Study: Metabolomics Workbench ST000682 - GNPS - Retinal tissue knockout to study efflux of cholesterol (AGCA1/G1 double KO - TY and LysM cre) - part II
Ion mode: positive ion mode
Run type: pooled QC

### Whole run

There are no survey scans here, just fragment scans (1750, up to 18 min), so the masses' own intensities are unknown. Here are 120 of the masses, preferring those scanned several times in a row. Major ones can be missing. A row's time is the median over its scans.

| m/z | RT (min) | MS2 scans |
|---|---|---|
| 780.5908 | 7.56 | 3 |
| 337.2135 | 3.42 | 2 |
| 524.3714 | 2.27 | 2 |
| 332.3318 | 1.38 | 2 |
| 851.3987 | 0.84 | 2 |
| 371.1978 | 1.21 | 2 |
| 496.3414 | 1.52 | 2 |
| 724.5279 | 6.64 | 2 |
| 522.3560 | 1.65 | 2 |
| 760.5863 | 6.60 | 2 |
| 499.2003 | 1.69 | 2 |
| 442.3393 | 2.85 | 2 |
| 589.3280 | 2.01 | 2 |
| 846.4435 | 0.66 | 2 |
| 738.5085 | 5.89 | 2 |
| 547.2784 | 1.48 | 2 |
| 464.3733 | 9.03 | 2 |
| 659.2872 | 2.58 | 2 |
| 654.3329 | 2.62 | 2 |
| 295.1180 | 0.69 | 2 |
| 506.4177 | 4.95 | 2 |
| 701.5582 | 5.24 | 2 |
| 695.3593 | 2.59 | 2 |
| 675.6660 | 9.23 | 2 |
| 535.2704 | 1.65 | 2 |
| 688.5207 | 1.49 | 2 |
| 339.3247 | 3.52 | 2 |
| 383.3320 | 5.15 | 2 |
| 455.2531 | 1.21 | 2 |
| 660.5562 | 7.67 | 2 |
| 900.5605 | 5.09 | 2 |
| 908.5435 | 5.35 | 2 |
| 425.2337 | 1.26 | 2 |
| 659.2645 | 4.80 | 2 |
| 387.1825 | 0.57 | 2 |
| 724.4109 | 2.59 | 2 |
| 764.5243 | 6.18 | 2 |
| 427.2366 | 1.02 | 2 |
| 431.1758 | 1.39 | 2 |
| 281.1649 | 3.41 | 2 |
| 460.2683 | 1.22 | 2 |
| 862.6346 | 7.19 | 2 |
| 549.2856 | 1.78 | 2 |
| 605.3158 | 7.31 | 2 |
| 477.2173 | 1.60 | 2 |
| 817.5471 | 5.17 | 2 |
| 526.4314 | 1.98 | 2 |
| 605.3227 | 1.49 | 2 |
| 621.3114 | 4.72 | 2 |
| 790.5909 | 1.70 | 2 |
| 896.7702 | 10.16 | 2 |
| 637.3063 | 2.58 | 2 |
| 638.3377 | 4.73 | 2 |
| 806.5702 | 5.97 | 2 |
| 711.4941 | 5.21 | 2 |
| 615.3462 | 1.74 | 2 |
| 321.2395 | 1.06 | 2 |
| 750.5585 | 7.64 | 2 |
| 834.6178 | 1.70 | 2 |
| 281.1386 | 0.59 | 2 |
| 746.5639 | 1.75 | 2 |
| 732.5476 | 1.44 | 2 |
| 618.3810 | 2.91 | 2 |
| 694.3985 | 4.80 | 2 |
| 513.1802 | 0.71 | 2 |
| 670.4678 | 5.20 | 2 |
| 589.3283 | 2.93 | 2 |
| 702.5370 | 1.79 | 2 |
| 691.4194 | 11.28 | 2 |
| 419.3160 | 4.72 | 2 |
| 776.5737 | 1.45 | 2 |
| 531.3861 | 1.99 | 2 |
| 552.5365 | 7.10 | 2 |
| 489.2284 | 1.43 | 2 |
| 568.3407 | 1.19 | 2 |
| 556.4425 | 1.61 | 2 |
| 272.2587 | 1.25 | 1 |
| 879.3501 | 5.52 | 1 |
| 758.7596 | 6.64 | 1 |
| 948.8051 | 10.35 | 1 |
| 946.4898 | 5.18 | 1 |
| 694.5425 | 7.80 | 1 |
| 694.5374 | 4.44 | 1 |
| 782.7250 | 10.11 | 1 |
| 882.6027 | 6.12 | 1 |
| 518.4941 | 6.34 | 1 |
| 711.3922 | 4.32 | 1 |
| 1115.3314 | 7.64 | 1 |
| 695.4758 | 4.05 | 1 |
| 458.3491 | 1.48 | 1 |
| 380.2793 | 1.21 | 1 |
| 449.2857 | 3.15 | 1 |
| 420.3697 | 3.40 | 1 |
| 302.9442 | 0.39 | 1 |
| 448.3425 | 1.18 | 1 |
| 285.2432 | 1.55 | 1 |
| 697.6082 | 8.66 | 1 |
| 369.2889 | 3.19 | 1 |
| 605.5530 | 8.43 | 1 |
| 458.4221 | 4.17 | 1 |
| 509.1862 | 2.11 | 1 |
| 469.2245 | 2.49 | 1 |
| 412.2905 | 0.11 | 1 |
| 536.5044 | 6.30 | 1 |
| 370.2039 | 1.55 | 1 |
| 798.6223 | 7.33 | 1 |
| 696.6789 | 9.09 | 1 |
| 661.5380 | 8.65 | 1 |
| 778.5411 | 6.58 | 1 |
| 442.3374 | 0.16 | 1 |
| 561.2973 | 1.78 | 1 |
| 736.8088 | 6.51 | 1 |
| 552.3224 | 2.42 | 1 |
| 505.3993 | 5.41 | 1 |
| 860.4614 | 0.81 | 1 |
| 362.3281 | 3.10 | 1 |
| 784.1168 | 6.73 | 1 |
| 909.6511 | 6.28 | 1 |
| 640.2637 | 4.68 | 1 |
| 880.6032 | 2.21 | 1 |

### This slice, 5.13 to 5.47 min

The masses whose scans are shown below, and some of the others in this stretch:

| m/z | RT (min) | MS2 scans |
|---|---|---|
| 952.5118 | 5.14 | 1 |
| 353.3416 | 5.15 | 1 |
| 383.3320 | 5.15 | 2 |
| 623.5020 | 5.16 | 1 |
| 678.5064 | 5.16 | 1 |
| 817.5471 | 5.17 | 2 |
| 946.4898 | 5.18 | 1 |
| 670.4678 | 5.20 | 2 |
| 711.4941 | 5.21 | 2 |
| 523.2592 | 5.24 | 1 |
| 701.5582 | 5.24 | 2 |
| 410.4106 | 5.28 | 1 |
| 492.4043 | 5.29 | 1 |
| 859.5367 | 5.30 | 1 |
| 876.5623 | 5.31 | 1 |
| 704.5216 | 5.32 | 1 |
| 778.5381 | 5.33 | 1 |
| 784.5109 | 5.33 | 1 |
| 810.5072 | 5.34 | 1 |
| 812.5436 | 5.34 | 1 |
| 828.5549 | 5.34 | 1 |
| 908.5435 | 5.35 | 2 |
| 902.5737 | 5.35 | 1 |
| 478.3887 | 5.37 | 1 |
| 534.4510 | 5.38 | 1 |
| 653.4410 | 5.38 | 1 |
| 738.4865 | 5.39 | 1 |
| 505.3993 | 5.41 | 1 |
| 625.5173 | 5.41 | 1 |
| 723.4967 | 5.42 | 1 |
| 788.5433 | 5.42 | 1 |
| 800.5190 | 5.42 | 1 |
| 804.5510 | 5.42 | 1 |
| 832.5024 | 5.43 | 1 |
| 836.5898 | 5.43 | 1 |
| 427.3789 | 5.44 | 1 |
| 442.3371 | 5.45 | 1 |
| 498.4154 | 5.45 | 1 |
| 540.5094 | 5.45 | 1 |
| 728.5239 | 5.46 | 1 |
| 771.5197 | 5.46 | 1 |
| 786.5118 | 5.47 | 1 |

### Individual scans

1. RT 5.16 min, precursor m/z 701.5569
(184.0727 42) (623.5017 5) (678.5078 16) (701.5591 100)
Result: Lipid: SM 34:2;O2 (C39H77N2O6P, [M+H]+).
Fragment ions: 701.5591 C39H78N2O6P+ precursor; 184.0727 C5H15NO4P+

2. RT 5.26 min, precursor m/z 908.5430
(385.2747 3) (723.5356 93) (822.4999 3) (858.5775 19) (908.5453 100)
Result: Tentative composition C52H79NO10P+. Confidence 0.88. Likely class: Glycerophospholipids.

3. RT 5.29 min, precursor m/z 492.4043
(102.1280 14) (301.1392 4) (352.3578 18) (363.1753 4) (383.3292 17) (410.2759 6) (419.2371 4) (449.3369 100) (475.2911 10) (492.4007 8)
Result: Tentative composition C30H54NO4+. This scan alone may not settle the call. Some main peaks are unassigned, so the spectrum may be mixed.

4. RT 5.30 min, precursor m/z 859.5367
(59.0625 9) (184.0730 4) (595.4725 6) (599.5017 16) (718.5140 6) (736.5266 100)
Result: C45H80O13P+; most likely C45H79O13P as [M+H]+. No structure assigned. This scan alone may not settle the call. Confidence 0.75.
Fragment ions: 599.5017 C39H67O4+

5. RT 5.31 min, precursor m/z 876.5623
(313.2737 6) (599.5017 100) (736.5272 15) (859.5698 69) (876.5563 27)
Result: Comes out with scan 4, and the two masses fit one molecule, C45H79O13P, as [M+H]+ there and [M+NH4]+ here. Lipid: PI 36:4 (C45H79O13P, [M+NH4]+).
Fragment ions: 876.5563 C45H83NO13P+ precursor; 736.5272 C42H75NO7P+ (loss of C3H8O6); 599.5017 C39H67O4+; 313.2737 C19H37O3+

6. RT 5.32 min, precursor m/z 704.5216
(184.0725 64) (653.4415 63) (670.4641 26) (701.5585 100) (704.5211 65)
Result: [M+H]+ of PC 30:1, C38H74NO8P (rule-based lipid annotation).
Fragment ions: 704.5211 C38H75NO8P+ precursor; 184.0725 C5H15NO4P+

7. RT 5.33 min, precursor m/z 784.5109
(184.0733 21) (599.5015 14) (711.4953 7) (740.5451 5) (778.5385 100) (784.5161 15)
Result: Ion formula C42H75NO10P+; adduct and structure open. Some main peaks are unassigned, so the spectrum may be mixed.

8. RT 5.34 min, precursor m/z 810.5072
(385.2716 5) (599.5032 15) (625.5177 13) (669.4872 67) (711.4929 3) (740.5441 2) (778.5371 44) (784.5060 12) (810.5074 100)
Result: Lipid: PE 42:11 (C47H72NO8P, [M+H]+).
Fragment ions: 810.5074 C47H73NO8P+ precursor; 784.5060 C46H73O8P+•; 711.4929 C47H67O5+; 669.4872 C45H65O4+ (loss of C2H8NO4P); 625.5177 C41H69O4+ (loss of C6H4NO4P); 599.5032 C39H67O4+

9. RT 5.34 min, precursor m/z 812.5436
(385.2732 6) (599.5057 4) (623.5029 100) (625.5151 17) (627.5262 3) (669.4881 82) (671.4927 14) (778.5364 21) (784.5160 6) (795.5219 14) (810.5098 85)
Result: Tentative composition C44H79NO10P+. This scan alone may not settle the call. Confidence 0.72.
Fragment ions: 784.5160 C42H75NO10P+ (loss of C2H4)

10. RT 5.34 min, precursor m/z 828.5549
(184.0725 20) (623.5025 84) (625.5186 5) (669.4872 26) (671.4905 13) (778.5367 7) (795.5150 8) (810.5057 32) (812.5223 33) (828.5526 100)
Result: C48H79NO8P+; most likely C48H78NO8P as [M+H]+. No structure assigned. Confidence 0.75. Likely class: Glycerophospholipids.
Fragment ions: 828.5526 C48H79NO8P+ precursor; 812.5223 C47H75NO8P+ (loss of CH4); 778.5367 C44H77NO8P+ (loss of C4H2); 184.0725 C5H15NO4P+

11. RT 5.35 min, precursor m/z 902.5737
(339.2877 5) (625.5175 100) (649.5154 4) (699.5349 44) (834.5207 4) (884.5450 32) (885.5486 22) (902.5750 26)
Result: Tentative composition C47H85NO13P+. Confidence 0.82. Likely class: Glycerophospholipids.
Fragment ions: 902.5750 C47H85NO13P+ precursor; 885.5486 C47H82O13P+ (loss of NH3); 884.5450 C47H81O13P+•; 339.2877 C21H39O3+

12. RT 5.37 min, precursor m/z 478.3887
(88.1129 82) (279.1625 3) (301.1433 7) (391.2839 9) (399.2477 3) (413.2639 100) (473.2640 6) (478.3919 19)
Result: Tentative composition C29H52NO4+. This scan alone may not settle the call.

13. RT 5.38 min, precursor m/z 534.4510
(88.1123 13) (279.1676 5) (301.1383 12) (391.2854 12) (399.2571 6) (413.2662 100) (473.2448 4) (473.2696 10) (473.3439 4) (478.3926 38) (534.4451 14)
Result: Tentative composition C33H60NO4+. This scan alone may not settle the call. Some main peaks are unassigned, so the spectrum may be mixed.

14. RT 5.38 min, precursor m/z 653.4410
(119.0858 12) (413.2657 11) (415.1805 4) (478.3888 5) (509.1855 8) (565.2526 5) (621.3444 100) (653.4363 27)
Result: Tentative composition C40H61O7+. Another ion of the same compound would help confirm this. Some main peaks are unassigned, so the spectrum may be mixed.

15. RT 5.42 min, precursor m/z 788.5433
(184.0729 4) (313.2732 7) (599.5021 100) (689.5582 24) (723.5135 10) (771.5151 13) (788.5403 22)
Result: Ion formula C42H79NO10P+; adduct and structure open. Confidence 0.93. Likely class: Glycerophospholipids.
Fragment ions: 788.5403 C42H79NO10P+ precursor; 771.5151 C42H76O10P+ (loss of NH3); 723.5135 C38H76O10P+ (loss of C4H3N); 599.5021 C39H67O4+; 313.2732 C19H37O3+; 184.0729 C5H15NO4P+

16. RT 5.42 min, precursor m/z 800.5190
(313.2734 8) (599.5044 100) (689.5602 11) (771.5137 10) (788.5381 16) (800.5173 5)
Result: Tentatively the lipid PC 36:6 (C44H76NO8P, [M+Na]+). Another ion of the same compound would help confirm this. Confidence 0.58.
Fragment ions: 800.5173 C44H76NNaO8P+ precursor; 771.5137 C43H75NNaO7P+•; 599.5044 C39H67O4+; 313.2734 C19H37O3+

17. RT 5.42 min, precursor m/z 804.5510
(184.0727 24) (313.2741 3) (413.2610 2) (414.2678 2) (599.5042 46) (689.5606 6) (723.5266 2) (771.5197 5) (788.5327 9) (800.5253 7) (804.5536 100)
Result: Lipid: PC 38:7 (C46H78NO8P, [M+H]+).
Fragment ions: 804.5536 C46H79NO8P+ precursor; 788.5327 C46H77O8P+•; 771.5197 C45H74NO7P+•; 723.5266 C42H76O7P+ (loss of C4H3NO); 689.5606 C43H78O4P+ (loss of C3HNO4); 599.5042 C39H67O4+; 313.2741 C19H37O3+; 184.0727 C5H15NO4P+

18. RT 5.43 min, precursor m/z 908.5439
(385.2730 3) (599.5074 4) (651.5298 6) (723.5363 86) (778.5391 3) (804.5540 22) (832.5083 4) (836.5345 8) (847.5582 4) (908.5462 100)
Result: Lipid: PS 46:12 (C52H78NO10P, [M+H]+).
Fragment ions: 908.5462 C52H79NO10P+ precursor; 832.5083 C46H75NO10P+ (loss of C6H4)

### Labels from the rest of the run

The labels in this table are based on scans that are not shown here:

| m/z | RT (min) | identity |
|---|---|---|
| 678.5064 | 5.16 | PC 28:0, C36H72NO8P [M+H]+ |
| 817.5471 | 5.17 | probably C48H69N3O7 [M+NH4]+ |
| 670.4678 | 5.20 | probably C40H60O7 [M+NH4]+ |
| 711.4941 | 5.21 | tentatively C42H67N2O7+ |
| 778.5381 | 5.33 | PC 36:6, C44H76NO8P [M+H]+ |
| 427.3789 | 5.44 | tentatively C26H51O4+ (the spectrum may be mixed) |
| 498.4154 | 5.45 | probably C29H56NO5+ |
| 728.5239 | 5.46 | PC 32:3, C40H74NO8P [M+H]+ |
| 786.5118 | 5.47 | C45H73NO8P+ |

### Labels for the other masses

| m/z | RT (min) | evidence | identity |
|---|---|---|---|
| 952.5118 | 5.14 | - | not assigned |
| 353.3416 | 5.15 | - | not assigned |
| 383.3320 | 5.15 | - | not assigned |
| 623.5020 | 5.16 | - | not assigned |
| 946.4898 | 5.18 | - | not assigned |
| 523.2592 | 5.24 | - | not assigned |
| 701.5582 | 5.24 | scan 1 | SM 34:2;O2, C39H77N2O6P [M+H]+ |
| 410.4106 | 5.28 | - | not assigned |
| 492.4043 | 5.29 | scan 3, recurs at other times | tentatively C30H54NO4+ (the spectrum may be mixed) (perhaps background, or a peak's tail) |
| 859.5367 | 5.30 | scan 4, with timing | probably [M+H]+ of the molecule that gives 876.5623 (PI 36:4) |
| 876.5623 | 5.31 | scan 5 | PI 36:4, C45H79O13P [M+NH4]+ |
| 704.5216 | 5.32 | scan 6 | PC 30:1, C38H74NO8P [M+H]+ |
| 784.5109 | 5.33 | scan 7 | probably C42H75NO10P+ (the spectrum may be mixed) |
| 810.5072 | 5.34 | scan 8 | PE 42:11, C47H72NO8P [M+H]+ |
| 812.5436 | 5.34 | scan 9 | tentatively C44H79NO10P+ |
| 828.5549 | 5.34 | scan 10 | probably C48H78NO8P [M+H]+ |
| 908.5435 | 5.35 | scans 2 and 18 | PS 46:12, C52H78NO10P [M+H]+ |
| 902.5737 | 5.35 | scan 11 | tentatively C47H85NO13P+ |
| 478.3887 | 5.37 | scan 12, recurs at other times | tentatively C29H52NO4+ (perhaps background, or a peak's tail) |
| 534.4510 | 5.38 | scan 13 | tentatively C33H60NO4+ (the spectrum may be mixed) |
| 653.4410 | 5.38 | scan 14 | tentatively C40H61O7+ (the spectrum may be mixed) |
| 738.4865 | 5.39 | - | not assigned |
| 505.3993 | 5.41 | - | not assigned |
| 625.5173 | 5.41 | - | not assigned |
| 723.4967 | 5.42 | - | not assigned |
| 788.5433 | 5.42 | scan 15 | C42H79NO10P+ |
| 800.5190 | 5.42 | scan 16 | tentatively PC 36:6, C44H76NO8P [M+Na]+ |
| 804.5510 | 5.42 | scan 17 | PC 38:7, C46H78NO8P [M+H]+ |
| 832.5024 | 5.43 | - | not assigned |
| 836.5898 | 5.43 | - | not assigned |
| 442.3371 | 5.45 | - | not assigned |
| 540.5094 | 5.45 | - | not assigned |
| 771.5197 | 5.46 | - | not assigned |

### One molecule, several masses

- At 5.31 min, 2 masses probably come from one molecule, PI 36:4 (C45H79O13P): 876.5623 [M+NH4]+ and 859.5367 [M+H]+.